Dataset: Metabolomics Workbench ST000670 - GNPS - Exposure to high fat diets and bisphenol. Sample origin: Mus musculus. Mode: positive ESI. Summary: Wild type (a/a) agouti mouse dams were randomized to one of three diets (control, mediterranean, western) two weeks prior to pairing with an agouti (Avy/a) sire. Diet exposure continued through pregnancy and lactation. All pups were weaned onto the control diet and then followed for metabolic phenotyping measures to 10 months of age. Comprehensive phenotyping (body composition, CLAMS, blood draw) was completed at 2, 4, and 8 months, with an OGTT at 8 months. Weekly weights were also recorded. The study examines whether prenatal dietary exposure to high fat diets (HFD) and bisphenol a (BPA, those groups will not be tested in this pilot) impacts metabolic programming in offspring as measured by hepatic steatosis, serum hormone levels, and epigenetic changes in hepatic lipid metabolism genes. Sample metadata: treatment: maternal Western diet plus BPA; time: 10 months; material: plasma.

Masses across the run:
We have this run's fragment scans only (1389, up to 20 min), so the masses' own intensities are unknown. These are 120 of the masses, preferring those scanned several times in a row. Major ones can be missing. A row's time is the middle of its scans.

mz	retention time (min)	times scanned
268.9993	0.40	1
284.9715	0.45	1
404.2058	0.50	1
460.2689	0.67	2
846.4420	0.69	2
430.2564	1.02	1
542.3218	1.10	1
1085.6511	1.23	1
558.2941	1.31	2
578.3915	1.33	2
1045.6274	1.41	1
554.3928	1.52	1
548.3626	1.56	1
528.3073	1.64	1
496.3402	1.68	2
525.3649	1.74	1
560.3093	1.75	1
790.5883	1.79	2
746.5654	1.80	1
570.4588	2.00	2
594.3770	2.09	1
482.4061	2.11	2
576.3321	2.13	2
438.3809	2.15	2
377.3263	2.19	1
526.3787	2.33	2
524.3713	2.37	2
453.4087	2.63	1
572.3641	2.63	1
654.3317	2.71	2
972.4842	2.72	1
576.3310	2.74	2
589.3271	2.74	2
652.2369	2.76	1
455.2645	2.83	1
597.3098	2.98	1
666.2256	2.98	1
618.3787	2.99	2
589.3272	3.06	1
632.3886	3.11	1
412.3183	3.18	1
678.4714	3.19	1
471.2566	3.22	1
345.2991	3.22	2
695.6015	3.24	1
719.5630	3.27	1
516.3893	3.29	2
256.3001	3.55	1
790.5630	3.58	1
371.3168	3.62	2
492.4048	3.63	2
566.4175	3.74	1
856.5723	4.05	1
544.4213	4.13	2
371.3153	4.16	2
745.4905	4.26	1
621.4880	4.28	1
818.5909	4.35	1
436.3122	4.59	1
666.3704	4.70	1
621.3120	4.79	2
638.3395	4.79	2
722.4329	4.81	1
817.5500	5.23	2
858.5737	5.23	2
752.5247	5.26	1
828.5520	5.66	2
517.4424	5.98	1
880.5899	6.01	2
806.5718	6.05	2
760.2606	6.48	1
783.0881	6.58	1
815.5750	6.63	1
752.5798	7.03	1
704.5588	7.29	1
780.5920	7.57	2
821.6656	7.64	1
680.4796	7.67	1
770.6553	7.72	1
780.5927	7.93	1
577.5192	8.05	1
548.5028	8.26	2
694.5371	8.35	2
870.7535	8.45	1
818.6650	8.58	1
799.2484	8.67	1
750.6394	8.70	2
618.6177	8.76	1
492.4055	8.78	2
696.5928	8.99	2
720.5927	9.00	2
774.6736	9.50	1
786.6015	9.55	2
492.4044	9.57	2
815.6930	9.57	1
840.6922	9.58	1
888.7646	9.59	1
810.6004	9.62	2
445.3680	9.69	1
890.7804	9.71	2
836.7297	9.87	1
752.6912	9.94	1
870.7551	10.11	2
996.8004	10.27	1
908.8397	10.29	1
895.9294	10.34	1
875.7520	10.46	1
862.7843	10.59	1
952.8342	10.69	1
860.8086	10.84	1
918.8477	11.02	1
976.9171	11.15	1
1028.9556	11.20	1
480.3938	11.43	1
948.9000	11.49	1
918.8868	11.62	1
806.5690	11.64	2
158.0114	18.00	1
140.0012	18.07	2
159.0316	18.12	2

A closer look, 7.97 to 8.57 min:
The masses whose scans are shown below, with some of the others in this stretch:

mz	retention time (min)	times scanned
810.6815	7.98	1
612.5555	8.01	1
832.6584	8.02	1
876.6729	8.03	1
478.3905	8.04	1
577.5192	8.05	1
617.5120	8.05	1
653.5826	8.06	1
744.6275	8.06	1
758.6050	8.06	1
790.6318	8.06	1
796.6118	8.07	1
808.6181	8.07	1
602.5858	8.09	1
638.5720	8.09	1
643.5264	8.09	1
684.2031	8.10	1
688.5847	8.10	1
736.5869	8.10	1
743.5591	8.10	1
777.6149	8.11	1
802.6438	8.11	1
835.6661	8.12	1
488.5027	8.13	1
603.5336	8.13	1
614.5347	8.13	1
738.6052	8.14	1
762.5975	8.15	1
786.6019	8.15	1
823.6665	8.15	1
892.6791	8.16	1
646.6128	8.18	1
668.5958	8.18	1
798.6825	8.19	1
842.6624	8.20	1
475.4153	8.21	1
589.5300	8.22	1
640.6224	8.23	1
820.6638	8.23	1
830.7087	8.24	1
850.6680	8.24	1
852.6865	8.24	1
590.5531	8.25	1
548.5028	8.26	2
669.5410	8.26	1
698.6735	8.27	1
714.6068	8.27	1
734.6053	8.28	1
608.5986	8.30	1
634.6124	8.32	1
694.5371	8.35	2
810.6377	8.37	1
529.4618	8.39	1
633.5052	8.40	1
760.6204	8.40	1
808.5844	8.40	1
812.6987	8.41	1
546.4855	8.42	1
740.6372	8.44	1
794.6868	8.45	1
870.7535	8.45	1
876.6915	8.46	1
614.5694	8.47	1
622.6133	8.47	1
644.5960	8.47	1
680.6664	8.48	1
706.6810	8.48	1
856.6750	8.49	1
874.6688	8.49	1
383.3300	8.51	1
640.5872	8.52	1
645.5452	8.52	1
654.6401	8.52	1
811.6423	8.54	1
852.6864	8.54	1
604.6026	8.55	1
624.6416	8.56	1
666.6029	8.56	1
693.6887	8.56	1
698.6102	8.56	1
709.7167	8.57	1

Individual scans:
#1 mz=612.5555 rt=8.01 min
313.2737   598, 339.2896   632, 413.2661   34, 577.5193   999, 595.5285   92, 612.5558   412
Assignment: diacylglycerol; DG 16:0_18:1; C37H70O5; [M+NH4]+.
Peak assignments:
  313.2737 C19H37O3+
  339.2896 C21H39O3+
  577.5193 C37H69O4+
  595.5285 C37H71O5+
  612.5558 C37H74NO5+ (precursor)

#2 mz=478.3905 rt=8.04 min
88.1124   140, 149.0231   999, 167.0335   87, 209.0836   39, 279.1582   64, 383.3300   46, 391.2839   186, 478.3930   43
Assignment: Ion formula probably C29H52NO4+.
Peak assignments:
  88.1124 C5H14N+
  149.0231 C8H5O3+
  167.0335 C8H7O4+
  279.1582 C16H23O4+
  383.3300 C27H43O+
  391.2839 C24H39O4+
  478.3930 C29H52NO4+ (precursor)

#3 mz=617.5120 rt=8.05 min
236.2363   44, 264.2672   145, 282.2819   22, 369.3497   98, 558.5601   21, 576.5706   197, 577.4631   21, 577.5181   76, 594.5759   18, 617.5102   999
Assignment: Appears at about the same time as scan 1, and together they fit one molecule, C37H70O5, as [M+NH4]+ there and [M+Na]+ here. That would make the ion C37H70NaO5+.

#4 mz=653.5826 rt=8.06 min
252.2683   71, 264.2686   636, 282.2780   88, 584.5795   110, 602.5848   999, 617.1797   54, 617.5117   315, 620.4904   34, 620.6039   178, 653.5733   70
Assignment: Ion formula probably C39H77N2O5+. A better scan would help confirm this. Some main peaks are unassigned, so the spectrum may be mixed.

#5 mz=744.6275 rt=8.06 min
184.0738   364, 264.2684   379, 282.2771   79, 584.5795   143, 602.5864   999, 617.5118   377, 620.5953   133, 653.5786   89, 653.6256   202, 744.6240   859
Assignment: A weak lead: CerP 43:1;O2, C43H86NO6P, [M+H]+.
Peak assignments:
  184.0738 C5H15NO4P+
  264.2684 C18H34N+
  282.2771 C18H36NO+
  584.5795 C40H74NO+
  602.5864 C40H76NO2+
  620.5953 C40H78NO3+
  744.6240 C43H87NO6P+ (precursor)

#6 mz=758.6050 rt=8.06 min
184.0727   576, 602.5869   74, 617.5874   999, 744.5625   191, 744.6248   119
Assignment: Ion formula probably C43H85NO7P+. Class: Glycerophospholipids.
Peak assignments:
  184.0727 C5H15NO4P+
  602.5869 C40H76NO2+
  617.5874 C41H77O3+

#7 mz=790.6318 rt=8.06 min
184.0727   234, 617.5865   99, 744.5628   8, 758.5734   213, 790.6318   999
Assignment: Level 3: PC 36:0 | C44H88NO8P | [M+H]+.
Peak assignments:
  184.0727 C5H15NO4P+
  617.5865 C41H77O3+
  790.6318 C44H89NO8P+ (precursor)

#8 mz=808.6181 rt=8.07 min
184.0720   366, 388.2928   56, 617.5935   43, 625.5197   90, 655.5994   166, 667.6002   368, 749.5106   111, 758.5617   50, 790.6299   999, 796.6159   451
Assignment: Ion formula probably C47H87NO7P+. A better scan would help confirm this.
Peak assignments:
  184.0720 C5H15NO4P+
  655.5994 C44H79O3+
  667.6002 C45H79O3+

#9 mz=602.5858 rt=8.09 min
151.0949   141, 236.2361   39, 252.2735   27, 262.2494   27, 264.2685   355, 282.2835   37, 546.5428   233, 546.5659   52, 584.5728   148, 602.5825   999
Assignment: Ion formula probably C40H76NO2+.
Peak assignments:
  236.2361 C16H30N+
  264.2685 C18H34N+
  584.5728 C40H74NO+
  602.5825 C40H76NO2+ (precursor)

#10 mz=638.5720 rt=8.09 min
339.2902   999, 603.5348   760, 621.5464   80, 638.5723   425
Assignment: DG 18:1_18:1, C39H72O5, [M+NH4]+; diacylglycerol by its class-specific fragments.
Peak assignments:
  339.2902 C21H39O3+
  603.5348 C39H71O4+
  621.5464 C39H73O5+
  638.5723 C39H76NO5+ (precursor)

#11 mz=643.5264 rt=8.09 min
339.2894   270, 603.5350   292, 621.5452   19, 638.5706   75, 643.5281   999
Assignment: Comes out with scan 10, and the two masses fit one molecule, C39H72O5, as [M+NH4]+ there and [M+Na]+ here. That would make the ion C39H72NaO5+.
Peak assignments:
  339.2894 C21H39O3+
  643.5281 C39H72NaO5+ (precursor)

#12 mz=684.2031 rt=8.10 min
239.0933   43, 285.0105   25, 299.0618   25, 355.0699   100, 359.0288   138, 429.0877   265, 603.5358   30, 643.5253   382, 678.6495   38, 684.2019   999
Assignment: Likely siloxane background ion.

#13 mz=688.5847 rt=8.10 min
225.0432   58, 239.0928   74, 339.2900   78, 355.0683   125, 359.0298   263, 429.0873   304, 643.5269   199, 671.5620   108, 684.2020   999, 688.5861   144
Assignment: Likely siloxane background ion.

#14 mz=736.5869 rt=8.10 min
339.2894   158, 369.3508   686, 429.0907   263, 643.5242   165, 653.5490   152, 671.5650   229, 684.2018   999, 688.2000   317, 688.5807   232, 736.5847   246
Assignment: Ion formula probably C47H78NO5+.

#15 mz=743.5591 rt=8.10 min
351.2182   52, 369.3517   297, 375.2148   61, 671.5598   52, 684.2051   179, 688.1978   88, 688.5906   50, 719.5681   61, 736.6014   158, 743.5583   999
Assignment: Ion formula probably C47H76NaO5+. Another ion of the same compound would help confirm this.

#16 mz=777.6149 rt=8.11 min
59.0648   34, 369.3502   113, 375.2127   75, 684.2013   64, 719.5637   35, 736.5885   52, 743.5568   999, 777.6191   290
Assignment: Ion formula probably C49H81N2O5+. Another ion of the same compound would help confirm this. Some main peaks are unassigned, so the spectrum may be mixed.

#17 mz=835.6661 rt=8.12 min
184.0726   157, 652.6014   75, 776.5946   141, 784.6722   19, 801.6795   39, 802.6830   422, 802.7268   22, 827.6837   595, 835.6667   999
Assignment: Ion formula C47H93N2NaO6P+; adduct and structure open.

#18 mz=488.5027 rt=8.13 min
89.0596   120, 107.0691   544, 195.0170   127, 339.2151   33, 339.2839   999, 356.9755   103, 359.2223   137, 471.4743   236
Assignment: Ion formula C30H66NO3+; adduct and structure open. A better scan would help confirm this. Some main peaks are unassigned, so the spectrum may be mixed.

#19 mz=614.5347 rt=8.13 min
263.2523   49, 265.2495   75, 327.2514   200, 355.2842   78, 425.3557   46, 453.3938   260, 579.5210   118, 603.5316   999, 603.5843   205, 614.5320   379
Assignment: triacylglycerol; TG 33:0; C36H68O6; [M+NH4]+.
Peak assignments:
  327.2514 C19H35O4+
  355.2842 C21H39O4+
  453.3938 C28H53O4+
  614.5320 C36H72NO6+ (precursor)

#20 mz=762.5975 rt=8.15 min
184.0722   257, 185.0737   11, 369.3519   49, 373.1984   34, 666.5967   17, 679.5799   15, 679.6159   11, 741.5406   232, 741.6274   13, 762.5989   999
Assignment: [M+H]+ of PC 34:0, C42H84NO8P (rule-based lipid annotation).
Peak assignments:
  184.0722 C5H15NO4P+
  369.3519 C27H45+
  666.5967 C41H81NO3P+
  762.5989 C42H85NO8P+ (precursor)

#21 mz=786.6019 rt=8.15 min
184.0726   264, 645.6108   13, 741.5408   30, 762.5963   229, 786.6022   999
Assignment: phosphatidylcholine; PC 36:2; C44H84NO8P; [M+H]+.
Peak assignments:
  184.0726 C5H15NO4P+
  741.5408 C42H78O8P+
  786.6022 C44H85NO8P+ (precursor)

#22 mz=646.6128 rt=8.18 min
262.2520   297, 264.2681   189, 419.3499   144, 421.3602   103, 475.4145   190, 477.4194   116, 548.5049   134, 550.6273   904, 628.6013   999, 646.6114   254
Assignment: Ion formula C42H80NO3+; adduct and structure open. Class: Sphingolipids.
Peak assignments:
  262.2520 C18H32N+
  264.2681 C18H34N+
  419.3499 C27H47O3+
  475.4145 C31H55O3+
  477.4194 C30H55NO3+•
  548.5049 C35H66NO3+
  628.6013 C42H78NO2+
  646.6114 C42H80NO3+ (precursor)

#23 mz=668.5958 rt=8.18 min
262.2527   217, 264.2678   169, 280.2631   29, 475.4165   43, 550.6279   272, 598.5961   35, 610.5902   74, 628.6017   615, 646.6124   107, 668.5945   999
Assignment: Likely formula C42H79NO3 ([M+Na]+, ion C42H79NNaO3+). Class: Sphingolipids.
Peak assignments:
  262.2527 C18H32N+
  280.2631 C18H34NO+
  475.4165 C31H55O3+
  598.5961 C41H76NO+
  668.5945 C42H79NNaO3+ (precursor)

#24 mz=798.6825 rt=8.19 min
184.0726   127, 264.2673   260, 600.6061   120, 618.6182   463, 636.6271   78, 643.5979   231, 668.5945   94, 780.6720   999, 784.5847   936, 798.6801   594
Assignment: Likely formula C47H91NO8 ([M+H]+, ion C47H92NO8+). Class: Sphingolipids.
Peak assignments:
  264.2673 C18H34N+
  600.6061 C41H78NO+
  618.6182 C41H80NO2+
  636.6271 C41H82NO3+
  780.6720 C47H90NO7+
  798.6801 C47H92NO8+ (precursor)

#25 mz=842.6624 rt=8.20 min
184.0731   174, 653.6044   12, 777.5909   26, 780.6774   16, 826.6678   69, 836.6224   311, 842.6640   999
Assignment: [M+H]+ of PC 40:2, C48H92NO8P (rule-based lipid annotation). Only the total of carbons and double bonds is known.
Peak assignments:
  184.0731 C5H15NO4P+
  842.6640 C48H93NO8P+ (precursor)

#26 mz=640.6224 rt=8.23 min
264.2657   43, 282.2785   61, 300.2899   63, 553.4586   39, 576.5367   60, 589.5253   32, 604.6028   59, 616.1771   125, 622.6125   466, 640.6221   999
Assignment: Likely formula C40H81NO4 ([M+H]+, ion C40H82NO4+). Class: Sphingolipids.
Peak assignments:
  282.2785 C18H36NO+
  300.2899 C18H38NO2+
  604.6028 C40H78NO2+
  622.6125 C40H80NO3+
  640.6221 C40H82NO4+ (precursor)

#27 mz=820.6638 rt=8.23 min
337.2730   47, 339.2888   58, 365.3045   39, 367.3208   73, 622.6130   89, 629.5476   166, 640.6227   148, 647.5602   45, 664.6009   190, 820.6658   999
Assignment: Appears at about the same time as scan 24, and the two masses fit one molecule, C47H91NO8, as [M+H]+ there and [M+Na]+ here. [M+Na]+ of HexCer 41:1;O2, C47H91NO8. Another ion of the same compound would help confirm this.
Peak assignments:
  367.3208 C23H43O3+
  622.6130 C40H80NO3+
  629.5476 C39H74NaO4+
  640.6227 C40H82NO4+
  664.6009 C45H78NO2+
  820.6658 C47H91NNaO8+ (precursor)

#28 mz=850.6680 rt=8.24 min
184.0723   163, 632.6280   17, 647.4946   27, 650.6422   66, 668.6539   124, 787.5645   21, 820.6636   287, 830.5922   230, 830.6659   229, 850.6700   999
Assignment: [M+H]+ of PC O-42:5, C50H92NO7P (rule-based lipid annotation).
Peak assignments:
  184.0723 C5H15NO4P+
  650.6422 C42H84NO3+
  668.6539 C42H86NO4+
  850.6700 C50H93NO7P+ (precursor)

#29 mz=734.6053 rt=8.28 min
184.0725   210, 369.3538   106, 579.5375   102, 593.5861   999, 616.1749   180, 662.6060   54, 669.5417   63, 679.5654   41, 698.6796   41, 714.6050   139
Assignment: Ion formula C41H85NO7P+; adduct and structure open. Class: Glycerophospholipids.
Peak assignments:
  184.0725 C5H15NO4P+
  369.3538 C27H45+
  593.5861 C39H77O3+
  679.5654 C38H80O7P+

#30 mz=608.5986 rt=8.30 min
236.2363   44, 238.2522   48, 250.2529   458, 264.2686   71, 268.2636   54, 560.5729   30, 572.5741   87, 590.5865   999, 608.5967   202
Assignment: Likely formula C39H77NO3 ([M+H]+, ion C39H78NO3+). Class: Sphingolipids.
Peak assignments:
  236.2363 C16H30N+
  238.2522 C16H32N+
  250.2529 C17H32N+
  264.2686 C18H34N+
  268.2636 C17H34NO+
  572.5741 C39H74NO+
  590.5865 C39H76NO2+
  608.5967 C39H78NO3+ (precursor)

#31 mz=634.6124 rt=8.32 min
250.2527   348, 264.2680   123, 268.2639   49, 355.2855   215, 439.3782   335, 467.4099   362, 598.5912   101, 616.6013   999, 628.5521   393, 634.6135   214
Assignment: Likely formula C41H79NO3 ([M+H]+, ion C41H80NO3+).
Peak assignments:
  250.2527 C17H32N+
  264.2680 C18H34N+
  268.2639 C17H34NO+
  598.5912 C41H76NO+
  616.6013 C41H78NO2+
  634.6135 C41H80NO3+ (precursor)

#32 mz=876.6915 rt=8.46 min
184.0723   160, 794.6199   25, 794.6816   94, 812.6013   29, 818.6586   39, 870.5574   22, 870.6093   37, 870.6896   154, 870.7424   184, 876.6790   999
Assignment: Ion formula probably C52H95NO7P+.

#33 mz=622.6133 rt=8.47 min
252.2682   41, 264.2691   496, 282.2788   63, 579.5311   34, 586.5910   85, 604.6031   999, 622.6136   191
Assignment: ceramide; Cer 18:1;O2/22:0; C40H79NO3; [M+H]+. Double-bond positions are not determined.
Peak assignments:
  252.2682 C17H34N+
  264.2691 C18H34N+
  282.2788 C18H36NO+
  586.5910 C40H76NO+
  604.6031 C40H78NO2+
  622.6136 C40H80NO3+ (precursor)

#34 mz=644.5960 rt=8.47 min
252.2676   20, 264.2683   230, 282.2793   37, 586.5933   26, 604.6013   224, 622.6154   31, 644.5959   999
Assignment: Elutes with scan 33, and the two masses fit one molecule, C40H79NO3, as [M+H]+ there and [M+Na]+ here. That would make the ion C40H79NNaO3+.
Peak assignments:
  252.2676 C17H34N+
  264.2683 C18H34N+
  282.2793 C18H36NO+
  644.5959 C40H79NNaO3+ (precursor)

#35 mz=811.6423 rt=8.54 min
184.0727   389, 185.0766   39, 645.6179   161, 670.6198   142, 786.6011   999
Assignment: Ion formula probably C47H89NO7P+. The selected precursor is its M+1 isotope peak.

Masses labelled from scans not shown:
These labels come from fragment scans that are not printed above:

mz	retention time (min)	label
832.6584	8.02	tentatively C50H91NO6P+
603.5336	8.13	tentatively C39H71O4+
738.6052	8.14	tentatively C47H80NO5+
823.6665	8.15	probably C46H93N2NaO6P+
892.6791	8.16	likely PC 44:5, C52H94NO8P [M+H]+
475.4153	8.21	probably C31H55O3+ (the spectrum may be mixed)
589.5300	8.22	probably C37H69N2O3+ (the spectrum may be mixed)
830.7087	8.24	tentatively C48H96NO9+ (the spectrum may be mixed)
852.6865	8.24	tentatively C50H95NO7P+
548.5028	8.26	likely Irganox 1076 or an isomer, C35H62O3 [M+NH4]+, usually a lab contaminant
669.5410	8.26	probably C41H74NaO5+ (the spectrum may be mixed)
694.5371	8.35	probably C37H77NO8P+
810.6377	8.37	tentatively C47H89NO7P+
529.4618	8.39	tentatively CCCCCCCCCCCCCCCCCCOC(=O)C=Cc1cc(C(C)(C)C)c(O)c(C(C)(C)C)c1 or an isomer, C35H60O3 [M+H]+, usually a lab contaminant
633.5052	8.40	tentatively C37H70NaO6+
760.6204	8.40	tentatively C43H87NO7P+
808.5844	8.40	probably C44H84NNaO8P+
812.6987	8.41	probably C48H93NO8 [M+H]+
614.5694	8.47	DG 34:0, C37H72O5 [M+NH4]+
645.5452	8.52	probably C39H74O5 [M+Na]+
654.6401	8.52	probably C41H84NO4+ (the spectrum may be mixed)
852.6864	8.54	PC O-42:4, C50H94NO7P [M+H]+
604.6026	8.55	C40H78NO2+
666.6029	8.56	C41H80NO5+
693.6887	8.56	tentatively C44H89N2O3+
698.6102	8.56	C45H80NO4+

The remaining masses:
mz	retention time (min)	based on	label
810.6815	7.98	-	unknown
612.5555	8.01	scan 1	DG 16:0_18:1, C37H70O5 [M+NH4]+
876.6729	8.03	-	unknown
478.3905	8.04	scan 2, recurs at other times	tentatively C29H52NO4+ (perhaps background, or a peak's tail)
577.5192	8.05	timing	probably [M+H-H2O]+ of the molecule that gives 612.5555 (DG 16:0_18:1)
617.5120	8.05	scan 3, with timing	probably [M+Na]+ of the molecule that gives 612.5555 (DG 16:0_18:1)
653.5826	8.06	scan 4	tentatively C39H77N2O5+ (the spectrum may be mixed)
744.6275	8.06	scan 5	tentatively CerP 43:1;O2, C43H86NO6P [M+H]+
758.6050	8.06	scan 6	tentatively C43H85NO7P+
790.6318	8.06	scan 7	PC 36:0, C44H88NO8P [M+H]+
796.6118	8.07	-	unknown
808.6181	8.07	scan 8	tentatively C47H87NO7P+
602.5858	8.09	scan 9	tentatively C40H76NO2+
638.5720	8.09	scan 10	DG 18:1_18:1, C39H72O5 [M+NH4]+
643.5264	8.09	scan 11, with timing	probably [M+Na]+ of the molecule that gives 638.5720 (DG 18:1_18:1)
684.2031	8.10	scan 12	probably a siloxane background ion
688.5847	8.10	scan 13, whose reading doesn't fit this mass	unknown
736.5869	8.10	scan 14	tentatively C47H78NO5+
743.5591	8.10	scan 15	tentatively C47H76NaO5+
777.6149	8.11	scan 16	tentatively C49H81N2O5+ (the spectrum may be mixed)
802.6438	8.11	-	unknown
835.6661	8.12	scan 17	probably C47H93N2NaO6P+
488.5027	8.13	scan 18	probably C30H66NO3+ (the spectrum may be mixed)
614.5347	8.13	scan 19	TG 33:0, C36H68O6 [M+NH4]+
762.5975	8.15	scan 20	PC 34:0, C42H84NO8P [M+H]+
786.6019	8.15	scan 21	PC 36:2, C44H84NO8P [M+H]+
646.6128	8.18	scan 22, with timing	probably [M+H]+ of the molecule that gives 668.5958 (C42H79NO3)
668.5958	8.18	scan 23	probably C42H79NO3 [M+Na]+
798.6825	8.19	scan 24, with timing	probably [M+H]+ of the molecule that gives 820.6638 (likely HexCer 41:1;O2)
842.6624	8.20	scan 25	PC 40:2, C48H92NO8P [M+H]+
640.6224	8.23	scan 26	probably C40H81NO4 [M+H]+
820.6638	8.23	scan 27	likely HexCer 41:1;O2, C47H91NO8 [M+Na]+
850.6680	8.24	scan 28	PC O-42:5, C50H92NO7P [M+H]+
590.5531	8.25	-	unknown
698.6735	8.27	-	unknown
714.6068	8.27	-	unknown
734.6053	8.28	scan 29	C41H85NO7P+
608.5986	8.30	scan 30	probably C39H77NO3 [M+H]+
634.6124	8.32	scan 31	probably C41H79NO3 [M+H]+
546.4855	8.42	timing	probably [M+NH4]+ of the molecule that gives 529.4618 (C35H60O3), usually a lab contaminant
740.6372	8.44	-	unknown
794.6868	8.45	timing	probably [M+H-H2O]+ of the molecule that gives 812.6987 (C48H93NO8)
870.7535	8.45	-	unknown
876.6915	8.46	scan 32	tentatively C52H95NO7P+
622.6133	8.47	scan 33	Cer 18:1;O2/22:0, C40H79NO3 [M+H]+
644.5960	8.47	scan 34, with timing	probably [M+Na]+ of the molecule that gives 622.6133 (Cer 18:1;O2/22:0)
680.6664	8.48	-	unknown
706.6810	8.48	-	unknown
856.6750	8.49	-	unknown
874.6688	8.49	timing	probably [M+Na]+ of the molecule that gives 852.6864 (PC O-42:4)
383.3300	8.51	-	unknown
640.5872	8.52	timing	probably [M+NH4]+ of the molecule that gives 645.5452 (C39H74O5)
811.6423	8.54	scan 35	perhaps an isotope peak of C47H89NO7P+
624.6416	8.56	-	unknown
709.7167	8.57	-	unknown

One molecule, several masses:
- At 8.01 min, 3 masses probably come from one molecule, DG 16:0_18:1 (C37H70O5): 612.5555 [M+NH4]+, 617.5120 [M+Na]+ and 577.5192 [M+H-H2O]+.
- At 8.09 min, 2 masses probably come from one molecule, DG 18:1_18:1 (C39H72O5): 638.5720 [M+NH4]+ and 643.5264 [M+Na]+.
- At 8.18 min, 2 masses probably come from one molecule, C42H79NO3: 668.5958 [M+Na]+ and 646.6128 [M+H]+.
- At 8.23 min, 2 masses probably come from one molecule, likely HexCer 41:1;O2 (C47H91NO8): 820.6638 [M+Na]+ and 798.6825 [M+H]+.
- At 8.39 min, 2 masses probably come from one molecule, tentatively CCCCCCCCCCCCCCCCCCOC(=O)C=Cc1cc(C(C)(C)C)c(O)c(C(C)(C)C)c1 or an isomer (C35H60O3), usually a lab contaminant: 529.4618 [M+H]+ and 546.4855 [M+NH4]+.
- At 8.41 min, 2 masses probably come from one molecule, C48H93NO8: 812.6987 [M+H]+ and 794.6868 [M+H-H2O]+.
- At 8.47 min, 2 masses probably come from one molecule, Cer 18:1;O2/22:0 (C40H79NO3): 622.6133 [M+H]+ and 644.5960 [M+Na]+.
- At 8.52 min, 2 masses probably come from one molecule, C39H74O5: 645.5452 [M+Na]+ and 640.5872 [M+NH4]+.
- At 8.54 min, 2 masses probably come from one molecule, PC O-42:4 (C50H94NO7P): 852.6864 [M+H]+ and 874.6688 [M+Na]+.